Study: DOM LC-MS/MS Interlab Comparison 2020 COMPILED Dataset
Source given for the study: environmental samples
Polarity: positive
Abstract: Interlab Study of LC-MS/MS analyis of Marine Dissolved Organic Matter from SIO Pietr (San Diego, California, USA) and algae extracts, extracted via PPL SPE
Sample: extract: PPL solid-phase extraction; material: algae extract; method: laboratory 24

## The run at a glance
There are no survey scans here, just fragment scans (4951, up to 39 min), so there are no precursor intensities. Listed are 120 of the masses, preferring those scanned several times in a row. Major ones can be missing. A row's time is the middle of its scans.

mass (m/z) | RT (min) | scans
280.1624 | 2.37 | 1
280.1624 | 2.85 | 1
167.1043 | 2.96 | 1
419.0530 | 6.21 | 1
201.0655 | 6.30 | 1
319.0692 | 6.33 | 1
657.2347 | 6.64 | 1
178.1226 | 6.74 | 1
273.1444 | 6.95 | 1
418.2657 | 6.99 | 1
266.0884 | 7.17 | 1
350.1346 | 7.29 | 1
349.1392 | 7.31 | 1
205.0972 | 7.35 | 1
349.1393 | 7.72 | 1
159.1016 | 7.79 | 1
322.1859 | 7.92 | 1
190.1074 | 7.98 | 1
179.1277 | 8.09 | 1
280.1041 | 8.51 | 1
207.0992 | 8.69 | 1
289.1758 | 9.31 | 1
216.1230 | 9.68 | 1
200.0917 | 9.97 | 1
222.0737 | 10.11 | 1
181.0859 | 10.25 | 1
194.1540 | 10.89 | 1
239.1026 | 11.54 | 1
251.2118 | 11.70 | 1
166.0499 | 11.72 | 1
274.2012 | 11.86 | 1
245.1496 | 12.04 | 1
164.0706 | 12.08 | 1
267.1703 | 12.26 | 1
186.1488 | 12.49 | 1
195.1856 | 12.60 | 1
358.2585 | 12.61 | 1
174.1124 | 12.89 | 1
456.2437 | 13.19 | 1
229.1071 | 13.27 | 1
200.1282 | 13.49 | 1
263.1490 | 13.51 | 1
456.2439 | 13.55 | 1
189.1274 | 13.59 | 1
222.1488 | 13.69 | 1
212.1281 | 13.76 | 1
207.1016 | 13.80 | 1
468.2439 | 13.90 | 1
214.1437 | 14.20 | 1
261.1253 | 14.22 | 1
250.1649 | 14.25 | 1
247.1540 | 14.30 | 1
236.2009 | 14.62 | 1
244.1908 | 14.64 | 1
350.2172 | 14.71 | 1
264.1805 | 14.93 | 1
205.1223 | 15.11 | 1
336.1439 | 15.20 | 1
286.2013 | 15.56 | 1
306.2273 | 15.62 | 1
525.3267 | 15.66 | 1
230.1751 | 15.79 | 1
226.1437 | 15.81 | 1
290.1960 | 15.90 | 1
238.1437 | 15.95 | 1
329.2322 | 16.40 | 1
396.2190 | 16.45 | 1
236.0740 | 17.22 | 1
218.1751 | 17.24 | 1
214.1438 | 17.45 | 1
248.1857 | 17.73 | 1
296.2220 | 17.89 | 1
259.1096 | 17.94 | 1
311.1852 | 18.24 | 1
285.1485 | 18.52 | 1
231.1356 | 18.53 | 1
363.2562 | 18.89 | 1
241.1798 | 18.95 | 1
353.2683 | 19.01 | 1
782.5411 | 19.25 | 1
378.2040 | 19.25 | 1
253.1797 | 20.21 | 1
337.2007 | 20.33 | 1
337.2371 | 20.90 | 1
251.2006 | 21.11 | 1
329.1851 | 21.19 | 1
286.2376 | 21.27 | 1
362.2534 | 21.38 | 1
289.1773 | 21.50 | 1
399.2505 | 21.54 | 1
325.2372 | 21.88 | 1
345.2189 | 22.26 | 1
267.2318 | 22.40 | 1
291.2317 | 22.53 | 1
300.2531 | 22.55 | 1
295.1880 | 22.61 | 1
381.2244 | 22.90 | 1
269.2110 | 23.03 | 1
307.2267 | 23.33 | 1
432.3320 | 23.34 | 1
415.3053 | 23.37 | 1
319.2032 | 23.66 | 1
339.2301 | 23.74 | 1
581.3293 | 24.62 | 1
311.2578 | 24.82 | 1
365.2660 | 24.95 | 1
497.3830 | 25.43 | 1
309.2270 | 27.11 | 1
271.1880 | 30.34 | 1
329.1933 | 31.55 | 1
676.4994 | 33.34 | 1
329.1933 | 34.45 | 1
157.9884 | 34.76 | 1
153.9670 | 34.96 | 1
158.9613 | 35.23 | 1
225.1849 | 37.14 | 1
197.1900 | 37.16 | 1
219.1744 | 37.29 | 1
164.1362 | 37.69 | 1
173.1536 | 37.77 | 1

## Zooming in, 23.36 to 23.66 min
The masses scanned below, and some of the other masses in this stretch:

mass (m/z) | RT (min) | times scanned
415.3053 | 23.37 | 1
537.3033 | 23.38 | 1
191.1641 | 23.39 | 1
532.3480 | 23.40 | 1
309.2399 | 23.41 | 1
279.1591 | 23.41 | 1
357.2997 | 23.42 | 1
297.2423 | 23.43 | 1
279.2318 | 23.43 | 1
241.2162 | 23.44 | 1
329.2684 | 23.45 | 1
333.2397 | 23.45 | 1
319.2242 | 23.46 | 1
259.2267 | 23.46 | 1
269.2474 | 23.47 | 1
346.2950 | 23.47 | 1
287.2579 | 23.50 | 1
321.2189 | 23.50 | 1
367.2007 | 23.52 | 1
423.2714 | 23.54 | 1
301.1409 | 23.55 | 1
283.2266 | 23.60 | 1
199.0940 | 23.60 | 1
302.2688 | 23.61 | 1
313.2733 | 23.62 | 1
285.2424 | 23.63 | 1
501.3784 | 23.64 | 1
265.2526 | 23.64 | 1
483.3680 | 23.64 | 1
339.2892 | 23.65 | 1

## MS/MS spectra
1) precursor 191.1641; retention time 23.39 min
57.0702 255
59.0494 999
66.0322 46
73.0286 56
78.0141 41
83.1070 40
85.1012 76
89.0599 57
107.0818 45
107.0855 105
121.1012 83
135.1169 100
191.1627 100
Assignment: Ion C10H23O3+, likely [M+H]+ of C10H22O3; structure open. Confidence 0.96. Class: Organooxygen compounds.
Fragment ions:
- 57.0702: C4H9+ (loss of C6H14O3)
- 59.0494: C3H7O+ (loss of C7H16O2)
- 73.0286: C3H5O2+
- 85.1012: C6H13+ (loss of C4H10O3)
- 89.0599: C4H9O2+ (loss of C6H14O)
- 107.0855: C8H11+
- 191.1627: C10H23O3+ precursor

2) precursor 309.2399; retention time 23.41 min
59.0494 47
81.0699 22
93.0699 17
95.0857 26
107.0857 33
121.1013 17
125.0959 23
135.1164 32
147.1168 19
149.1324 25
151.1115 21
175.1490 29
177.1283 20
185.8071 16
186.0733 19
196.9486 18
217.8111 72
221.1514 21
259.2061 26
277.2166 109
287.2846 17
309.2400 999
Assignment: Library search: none. No formula scored well. By mass alone: 107.0857 C8H11+, 95.0857 C7H11+, 93.0699 C7H9+, 81.0699 C6H9+, 59.0494 C3H7O+.

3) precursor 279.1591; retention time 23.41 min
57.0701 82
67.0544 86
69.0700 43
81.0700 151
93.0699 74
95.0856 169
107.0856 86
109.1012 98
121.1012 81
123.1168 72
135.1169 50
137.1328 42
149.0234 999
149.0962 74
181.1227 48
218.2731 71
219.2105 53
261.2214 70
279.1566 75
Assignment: Ion C16H23O4+, likely [M+H]+ of C16H22O4; structure open. Confidence 0.97.
Fragment ions:
- 57.0701: C4H9+
- 67.0544: C5H7+
- 69.0700: C5H9+
- 81.0700: C6H9+ (loss of C10H14O4)
- 93.0699: C7H9+ (loss of C9H14O4)
- 95.0856: C7H11+ (loss of C9H12O4)
- 107.0856: C8H11+ (loss of C8H12O4)
- 109.1012: C8H13+ (loss of C8H10O4)
- 123.1168: C9H15+ (loss of C7H8O4)
- 135.1169: C10H15+ (loss of C6H8O4)
- 137.1328: C10H17+ (loss of C6H6O4)
- 149.0234: C8H5O3+ (loss of C8H18O)
- 149.0962: C10H13O+ (loss of C6H10O3)
- 181.1227: C11H17O2+ (loss of C5H6O2)
- 279.1566: C16H23O4+ precursor

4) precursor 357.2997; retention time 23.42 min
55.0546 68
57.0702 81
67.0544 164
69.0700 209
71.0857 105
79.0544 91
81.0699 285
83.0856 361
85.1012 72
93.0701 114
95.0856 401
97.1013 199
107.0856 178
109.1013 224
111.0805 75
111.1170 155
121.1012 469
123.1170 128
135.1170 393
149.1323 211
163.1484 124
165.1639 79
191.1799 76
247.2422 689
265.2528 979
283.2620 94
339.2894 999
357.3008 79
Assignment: C21H40O4, seen as [M+H]+: MG 18:1. The chain is known only by its carbons and double bonds.
Fragment ions:
- 55.0546: C4H7+
- 57.0702: C4H9+
- 67.0544: C5H7+
- 69.0700: C5H9+
- 71.0857: C5H11+
- 79.0544: C6H7+
- 81.0699: C6H9+
- 83.0856: C6H11+
- 85.1012: C6H13+
- 93.0701: C7H9+
- 95.0856: C7H11+
- 97.1013: C7H13+
- 107.0856: C8H11+
- 109.1013: C8H13+
- 111.0805: C7H11O+
- 111.1170: C8H15+
- 123.1170: C9H15+
- 135.1170: C10H15+
- 149.1323: C11H17+
- 163.1484: C12H19+
- 165.1639: C12H21+ (loss of C9H20O4)
- 191.1799: C14H23+
- 247.2422: C18H31+
- 265.2528: C18H33O+ (loss of C3H8O3)
- 339.2894: C21H39O3+ (loss of H2O)
- 357.3008: C21H41O4+ precursor

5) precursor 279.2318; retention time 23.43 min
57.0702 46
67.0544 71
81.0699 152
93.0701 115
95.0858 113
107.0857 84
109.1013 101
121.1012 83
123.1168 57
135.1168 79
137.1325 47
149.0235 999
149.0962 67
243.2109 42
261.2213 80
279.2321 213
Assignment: Ion formula C18H31O2+; adduct and structure open. Some main peaks are unassigned, so the spectrum may be mixed.

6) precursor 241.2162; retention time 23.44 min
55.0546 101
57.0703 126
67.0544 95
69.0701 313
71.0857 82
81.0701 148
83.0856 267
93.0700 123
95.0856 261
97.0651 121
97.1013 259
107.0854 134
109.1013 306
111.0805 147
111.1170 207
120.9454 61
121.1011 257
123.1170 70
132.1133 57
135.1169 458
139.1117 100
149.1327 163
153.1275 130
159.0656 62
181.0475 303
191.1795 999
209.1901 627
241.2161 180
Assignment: Ion C15H29O2+, likely [M+H]+ of C15H28O2; structure open. Confidence 0.76.
Fragment ions:
- 55.0546: C4H7+ (loss of C11H22O2)
- 57.0703: C4H9+ (loss of C11H20O2)
- 67.0544: C5H7+ (loss of C10H22O2)
- 69.0701: C5H9+ (loss of C10H20O2)
- 71.0857: C5H11+ (loss of C10H18O2)
- 81.0701: C6H9+ (loss of C9H20O2)
- 83.0856: C6H11+ (loss of C9H18O2)
- 93.0700: C7H9+
- 95.0856: C7H11+ (loss of C8H18O2)
- 97.0651: C6H9O+ (loss of C9H20O)
- 97.1013: C7H13+ (loss of C8H16O2)
- 107.0854: C8H11+
- 109.1013: C8H13+ (loss of C7H16O2)
- 111.0805: C7H11O+ (loss of C8H18O)
- 111.1170: C8H15+ (loss of C7H14O2)
- 123.1170: C9H15+ (loss of C6H14O2)
- 139.1117: C9H15O+ (loss of C6H14O)
- 153.1275: C10H17O+ (loss of C5H12O)
- 191.1795: C14H23+
- 209.1901: C14H25O+ (loss of CH4O)
- 241.2161: C15H29O2+ precursor

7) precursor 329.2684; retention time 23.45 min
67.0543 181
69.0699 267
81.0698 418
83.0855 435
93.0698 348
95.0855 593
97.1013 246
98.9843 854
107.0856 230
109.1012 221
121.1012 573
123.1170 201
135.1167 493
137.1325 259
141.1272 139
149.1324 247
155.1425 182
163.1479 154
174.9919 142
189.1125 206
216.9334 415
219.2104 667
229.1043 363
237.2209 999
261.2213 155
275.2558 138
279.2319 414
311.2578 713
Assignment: Ion C19H37O4+, likely [M+H]+ of C19H36O4; structure open. Confidence 0.96.
Fragment ions:
- 67.0543: C5H7+
- 69.0699: C5H9+
- 81.0698: C6H9+
- 83.0855: C6H11+
- 93.0698: C7H9+
- 95.0855: C7H11+
- 97.1013: C7H13+
- 107.0856: C8H11+
- 109.1012: C8H13+
- 123.1170: C9H15+
- 135.1167: C10H15+
- 137.1325: C10H17+ (loss of C9H20O4)
- 141.1272: C9H17O+ (loss of C10H20O3)
- 149.1324: C11H17+
- 155.1425: C10H19O+ (loss of C9H18O3)
- 163.1479: C12H19+
- 189.1125: C9H17O4+ (loss of C10H20)
- 219.2104: C16H27+
- 237.2209: C16H29O+ (loss of C3H8O3)
- 261.2213: C18H29O+
- 279.2319: C18H31O2+
- 311.2578: C19H35O3+ (loss of H2O)

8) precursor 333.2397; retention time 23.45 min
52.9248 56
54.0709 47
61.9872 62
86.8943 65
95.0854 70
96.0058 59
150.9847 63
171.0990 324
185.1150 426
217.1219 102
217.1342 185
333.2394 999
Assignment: Tentative composition C19H34NaO3+. Another ion of the same compound would help confirm this. Confidence 0.60.
Fragment ions:
- 95.0854: C7H11+
- 171.0990: C7H16NaO3+ (loss of C12H18)
- 185.1150: C8H18NaO3+ (loss of C11H16)
- 333.2394: C19H34NaO3+ precursor

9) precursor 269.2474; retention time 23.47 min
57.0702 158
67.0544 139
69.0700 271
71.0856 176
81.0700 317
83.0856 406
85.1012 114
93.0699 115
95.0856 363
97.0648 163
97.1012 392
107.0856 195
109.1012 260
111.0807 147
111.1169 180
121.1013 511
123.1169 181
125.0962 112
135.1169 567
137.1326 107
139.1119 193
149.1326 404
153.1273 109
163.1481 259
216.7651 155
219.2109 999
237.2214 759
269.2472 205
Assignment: Ion formula C17H33O2+; adduct and structure open. Confidence 1.00.
Ranked candidates for C17H34O3 [M+H-H2O]+:
- methyl 7-hydroxyhexadecanoate, CCCCCCCCCC(O)CCCCCC(=O)OC 7%
- methyl 10-hydroxyhexadecanoate, CCCCCCC(O)CCCCCCCCC(=O)OC 7%
- methyl 8-hydroxyhexadecanoate, CCCCCCCCC(O)CCCCCCC(=O)OC 6%
- methyl 6-hydroxyhexadecanoate, CCCCCCCCCCC(O)CCCCC(=O)OC 5%
- methyl 9-hydroxyhexadecanoate, CCCCCCCC(O)CCCCCCCC(=O)OC 3%
- something else 72%
Fragment ions:
- 57.0702: C4H9+
- 67.0544: C5H7+
- 69.0700: C5H9+
- 71.0856: C5H11+ (loss of C12H22O2)
- 81.0700: C6H9+ (loss of C11H24O2)
- 83.0856: C6H11+ (loss of C11H22O2)
- 85.1012: C6H13+ (loss of C11H20O2)
- 93.0699: C7H9+
- 95.0856: C7H11+ (loss of C10H22O2)
- 97.0648: C6H9O+ (loss of C11H24O)
- 97.1012: C7H13+ (loss of C10H20O2)
- 107.0856: C8H11+
- 109.1012: C8H13+ (loss of C9H20O2)
- 111.0807: C7H11O+ (loss of C10H22O)
- 111.1169: C8H15+ (loss of C9H18O2)
- 123.1169: C9H15+ (loss of C8H18O2)
- 125.0962: C8H13O+ (loss of C9H20O)
- 135.1169: C10H15+
- 137.1326: C10H17+ (loss of C7H16O2)
- 139.1119: C9H15O+ (loss of C8H18O)
- 153.1273: C10H17O+ (loss of C7H16O)
- 219.2109: C16H27+
- 237.2214: C16H29O+ (loss of CH4O)
- 269.2472: C17H33O2+ precursor

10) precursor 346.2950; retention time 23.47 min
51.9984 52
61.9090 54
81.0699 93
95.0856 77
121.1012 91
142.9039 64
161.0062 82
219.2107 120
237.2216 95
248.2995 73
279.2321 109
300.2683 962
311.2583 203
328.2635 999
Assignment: Tentative composition C19H40NO4+.

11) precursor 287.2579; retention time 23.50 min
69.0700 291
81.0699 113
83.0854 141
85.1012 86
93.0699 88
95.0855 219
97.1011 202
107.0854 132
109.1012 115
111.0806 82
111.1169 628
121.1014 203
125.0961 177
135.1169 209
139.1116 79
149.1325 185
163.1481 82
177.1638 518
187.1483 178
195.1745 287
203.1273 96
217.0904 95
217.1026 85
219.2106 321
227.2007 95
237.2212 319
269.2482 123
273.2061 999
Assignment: Ion C17H35O3+, likely [M+H]+ of C17H34O3; structure open. Confidence 0.89.
Fragment ions:
- 69.0700: C5H9+
- 81.0699: C6H9+
- 83.0854: C6H11+
- 85.1012: C6H13+
- 93.0699: C7H9+
- 95.0855: C7H11+
- 97.1011: C7H13+ (loss of C10H22O3)
- 107.0854: C8H11+
- 109.1012: C8H13+
- 111.0806: C7H11O+
- 111.1169: C8H15+ (loss of C9H20O3)
- 125.0961: C8H13O+
- 135.1169: C10H15+
- 139.1116: C9H15O+
- 149.1325: C11H17+
- 219.2106: C16H27+
- 227.2007: C14H27O2+ (loss of C3H8O)
- 237.2212: C16H29O+
- 269.2482: C17H33O2+ (loss of H2O)

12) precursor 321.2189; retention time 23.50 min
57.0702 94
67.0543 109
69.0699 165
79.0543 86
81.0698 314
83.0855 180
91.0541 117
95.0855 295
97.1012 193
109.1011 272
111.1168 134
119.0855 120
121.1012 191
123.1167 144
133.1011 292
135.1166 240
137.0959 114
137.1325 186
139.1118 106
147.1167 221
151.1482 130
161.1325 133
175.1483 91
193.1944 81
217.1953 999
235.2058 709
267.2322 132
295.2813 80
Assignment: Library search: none. Ranked ion formulas (unconfirmed): C16H34O4P+, score 0.40. By mass alone: 161.1325 C12H17+, 151.1482 C11H19+, 147.1167 C11H15+, 139.1118 C9H15O+, 137.1325 C10H17+, 137.0959 C9H13O+, 135.1166 C10H15+, 133.1011 C10H13+, 123.1167 C9H15+, 119.0855 C9H11+, 111.1168 C8H15+, 109.1011 C8H13+, 97.1012 C7H13+, 95.0855 C7H11+, 91.0541 C7H7+, 83.0855 C6H11+, 81.0698 C6H9+, 79.0543 C6H7+, 69.0699 C5H9+, 67.0543 C5H7+, 57.0702 C4H9+.

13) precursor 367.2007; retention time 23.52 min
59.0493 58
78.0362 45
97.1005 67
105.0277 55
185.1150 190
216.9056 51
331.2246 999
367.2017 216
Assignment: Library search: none. No formula scored well. Neutral losses: HCl to 331.2246. By mass alone: 59.0493 C3H7O+.

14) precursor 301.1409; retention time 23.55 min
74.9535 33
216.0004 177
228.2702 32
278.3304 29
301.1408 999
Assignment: Ion formula C16H22NaO4+; adduct and structure open. Another ion of the same compound would help confirm this.

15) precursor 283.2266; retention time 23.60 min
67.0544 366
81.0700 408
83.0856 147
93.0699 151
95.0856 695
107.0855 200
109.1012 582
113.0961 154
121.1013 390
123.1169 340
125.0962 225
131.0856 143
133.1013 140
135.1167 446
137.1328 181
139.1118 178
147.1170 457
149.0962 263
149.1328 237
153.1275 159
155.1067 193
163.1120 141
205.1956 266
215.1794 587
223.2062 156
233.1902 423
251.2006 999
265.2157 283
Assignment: Ion formula C17H31O3+; adduct and structure open. Confidence 1.00.
Fragment ions:
- 67.0544: C5H7+
- 81.0700: C6H9+
- 83.0856: C6H11+
- 93.0699: C7H9+ (loss of C10H22O3)
- 95.0856: C7H11+ (loss of C10H20O3)
- 107.0855: C8H11+ (loss of C9H20O3)
- 109.1012: C8H13+ (loss of C9H18O3)
- 113.0961: C7H13O+ (loss of C10H18O2)
- 123.1169: C9H15+ (loss of C8H16O3)
- 125.0962: C8H13O+ (loss of C9H18O2)
- 131.0856: C10H11+
- 133.1013: C10H13+
- 135.1167: C10H15+ (loss of C7H16O3)
- 137.1328: C10H17+ (loss of C7H14O3)
- 139.1118: C9H15O+ (loss of C8H16O2)
- 147.1170: C11H15+
- 149.0962: C10H13O+
- 149.1328: C11H17+ (loss of C6H14O3)
- 153.1275: C10H17O+ (loss of C7H14O2)
- 155.1067: C9H15O2+ (loss of C8H16O)
- 205.1956: C15H25+ (loss of C2H6O3)
- 215.1794: C16H23+
- 223.2062: C15H27O+ (loss of C2H4O2)
- 233.1902: C16H25O+
- 251.2006: C16H27O2+ (loss of CH4O)
- 265.2157: C17H29O2+ (loss of H2O)

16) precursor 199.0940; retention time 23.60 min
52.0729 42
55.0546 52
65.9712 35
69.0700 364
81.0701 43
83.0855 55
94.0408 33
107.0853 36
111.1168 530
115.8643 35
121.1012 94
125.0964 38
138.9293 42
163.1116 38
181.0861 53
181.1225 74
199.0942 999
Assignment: Tentative composition C8H16NaO4+. Confidence 0.68.
Fragment ions:
- 55.0546: C4H7+ (loss of C4H9NaO4)
- 69.0700: C5H9+ (loss of C3H7NaO4)
- 81.0701: C6H9+
- 83.0855: C6H11+ (loss of C2H5NaO4)
- 107.0853: C8H11+
- 125.0964: C8H13O+
- 199.0942: C8H16NaO4+ precursor

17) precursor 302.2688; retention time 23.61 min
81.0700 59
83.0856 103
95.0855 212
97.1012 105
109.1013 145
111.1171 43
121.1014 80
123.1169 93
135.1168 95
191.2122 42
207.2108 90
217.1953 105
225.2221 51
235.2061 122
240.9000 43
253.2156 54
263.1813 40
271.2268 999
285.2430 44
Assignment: Ion formula C17H36NO3+; adduct and structure open. Confidence 1.00.
Fragment ions:
- 81.0700: C6H9+
- 83.0856: C6H11+
- 95.0855: C7H11+
- 97.1012: C7H13+
- 109.1013: C8H13+
- 111.1171: C8H15+ (loss of C9H21NO3)
- 123.1169: C9H15+
- 135.1168: C10H15+
- 207.2108: C15H27+
- 217.1953: C16H25+
- 225.2221: C15H29O+ (loss of C2H7NO2)
- 235.2061: C16H27O+
- 253.2156: C16H29O2+
- 271.2268: C16H31O3+ (loss of CH5N)
- 285.2430: C17H33O3+ (loss of NH3)

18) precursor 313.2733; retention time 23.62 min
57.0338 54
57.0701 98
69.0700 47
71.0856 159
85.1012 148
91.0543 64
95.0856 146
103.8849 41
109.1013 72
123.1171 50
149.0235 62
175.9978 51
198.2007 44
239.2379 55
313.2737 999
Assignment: Ion formula C19H37O3+; adduct and structure open. Confidence 1.00.
Fragment ions:
- 57.0338: C3H5O+
- 57.0701: C4H9+
- 69.0700: C5H9+
- 71.0856: C5H11+
- 85.1012: C6H13+
- 91.0543: C7H7+
- 95.0856: C7H11+
- 109.1013: C8H13+
- 123.1171: C9H15+ (loss of C10H22O3)
- 239.2379: C16H31O+ (loss of C3H6O2)
- 313.2737: C19H37O3+ precursor

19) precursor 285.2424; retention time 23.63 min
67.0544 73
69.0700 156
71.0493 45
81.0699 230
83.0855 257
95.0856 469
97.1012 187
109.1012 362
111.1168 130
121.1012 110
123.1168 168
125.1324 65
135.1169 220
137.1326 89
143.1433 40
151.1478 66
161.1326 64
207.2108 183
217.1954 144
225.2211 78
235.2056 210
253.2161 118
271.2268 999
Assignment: Ion C17H33O3+, likely [M+H]+ of C17H32O3; structure open. Confidence 0.91.
Ranked candidates for C17H32O3 [M+H]+:
- methyl 12-oxohexadecanoate, CCCCC(=O)CCCCCCCCCCC(=O)OC 10%
- methyl 11-oxohexadecanoate, CCCCCC(=O)CCCCCCCCCC(=O)OC 3%
- something else 87%
Fragment ions:
- 67.0544: C5H7+
- 69.0700: C5H9+
- 71.0493: C4H7O+
- 81.0699: C6H9+
- 83.0855: C6H11+
- 95.0856: C7H11+ (loss of C10H22O3)
- 97.1012: C7H13+ (loss of C10H20O3)
- 109.1012: C8H13+ (loss of C9H20O3)
- 111.1168: C8H15+ (loss of C9H18O3)
- 123.1168: C9H15+ (loss of C8H18O3)
- 125.1324: C9H17+ (loss of C8H16O3)
- 135.1169: C10H15+
- 137.1326: C10H17+ (loss of C7H16O3)
- 143.1433: C9H19O+ (loss of C8H14O2)
- 151.1478: C11H19+ (loss of C6H14O3)
- 207.2108: C15H27+ (loss of C2H6O3)
- 217.1954: C16H25+
- 225.2211: C15H29O+ (loss of C2H4O2)
- 235.2056: C16H27O+
- 253.2161: C16H29O2+ (loss of CH4O)
- 271.2268: C16H31O3+ (loss of CH2)

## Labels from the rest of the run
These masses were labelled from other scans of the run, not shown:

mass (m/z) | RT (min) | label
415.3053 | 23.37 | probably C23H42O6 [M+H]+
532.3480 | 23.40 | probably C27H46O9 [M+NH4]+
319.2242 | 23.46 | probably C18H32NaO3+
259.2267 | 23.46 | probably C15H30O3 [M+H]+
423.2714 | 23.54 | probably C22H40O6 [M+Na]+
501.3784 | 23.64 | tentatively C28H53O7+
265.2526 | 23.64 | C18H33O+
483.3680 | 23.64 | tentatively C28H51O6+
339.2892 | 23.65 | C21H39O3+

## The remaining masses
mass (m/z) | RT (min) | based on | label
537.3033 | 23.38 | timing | probably [M+Na]+ of the molecule that gives 532.3480 (C27H46O9)
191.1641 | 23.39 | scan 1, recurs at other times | probably C10H22O3 [M+H]+ (perhaps background, or a peak's tail)
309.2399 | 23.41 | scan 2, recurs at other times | unlabelled (perhaps background, or a peak's tail)
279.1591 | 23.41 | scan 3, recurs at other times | probably C16H22O4 [M+H]+ (perhaps background, or a peak's tail)
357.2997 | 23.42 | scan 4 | putatively MG 18:1, C21H40O4 [M+H]+
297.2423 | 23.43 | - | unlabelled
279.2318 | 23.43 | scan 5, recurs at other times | probably C18H31O2+ (the spectrum may be mixed) (perhaps background, or a peak's tail)
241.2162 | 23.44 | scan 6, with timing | probably [M+H-H2O]+ of the molecule that gives 259.2267 (C15H30O3)
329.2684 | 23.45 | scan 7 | probably C19H36O4 [M+H]+
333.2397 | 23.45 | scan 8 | tentatively C19H34NaO3+
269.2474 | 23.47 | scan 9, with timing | probably [M+H-H2O]+ of the molecule that gives 287.2579 (C17H34O3)
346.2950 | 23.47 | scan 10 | tentatively C19H40NO4+
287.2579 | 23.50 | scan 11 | probably C17H34O3 [M+H]+
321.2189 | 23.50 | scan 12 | unlabelled
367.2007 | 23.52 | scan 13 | unlabelled
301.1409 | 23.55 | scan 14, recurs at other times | probably C16H22NaO4+ (perhaps background, or a peak's tail)
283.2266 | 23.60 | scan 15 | C17H31O3+
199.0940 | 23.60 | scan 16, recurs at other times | tentatively C8H16NaO4+ (perhaps background, or a peak's tail)
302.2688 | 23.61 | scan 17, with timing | probably [M+NH4]+ of the molecule that gives 285.2424 (C17H32O3)
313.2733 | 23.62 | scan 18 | C19H37O3+
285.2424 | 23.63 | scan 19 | probably C17H32O3 [M+H]+

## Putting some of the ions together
- At 23.40 min, 2 masses probably come from one molecule, C27H46O9: 532.3480 [M+NH4]+ and 537.3033 [M+Na]+.
- At 23.46 min, 2 masses probably come from one molecule, C15H30O3: 259.2267 [M+H]+ and 241.2162 [M+H-H2O]+.
- At 23.50 min, 2 masses probably come from one molecule, C17H34O3: 287.2579 [M+H]+ and 269.2474 [M+H-H2O]+.
- At 23.63 min, 2 masses probably come from one molecule, C17H32O3: 285.2424 [M+H]+ and 302.2688 [M+NH4]+.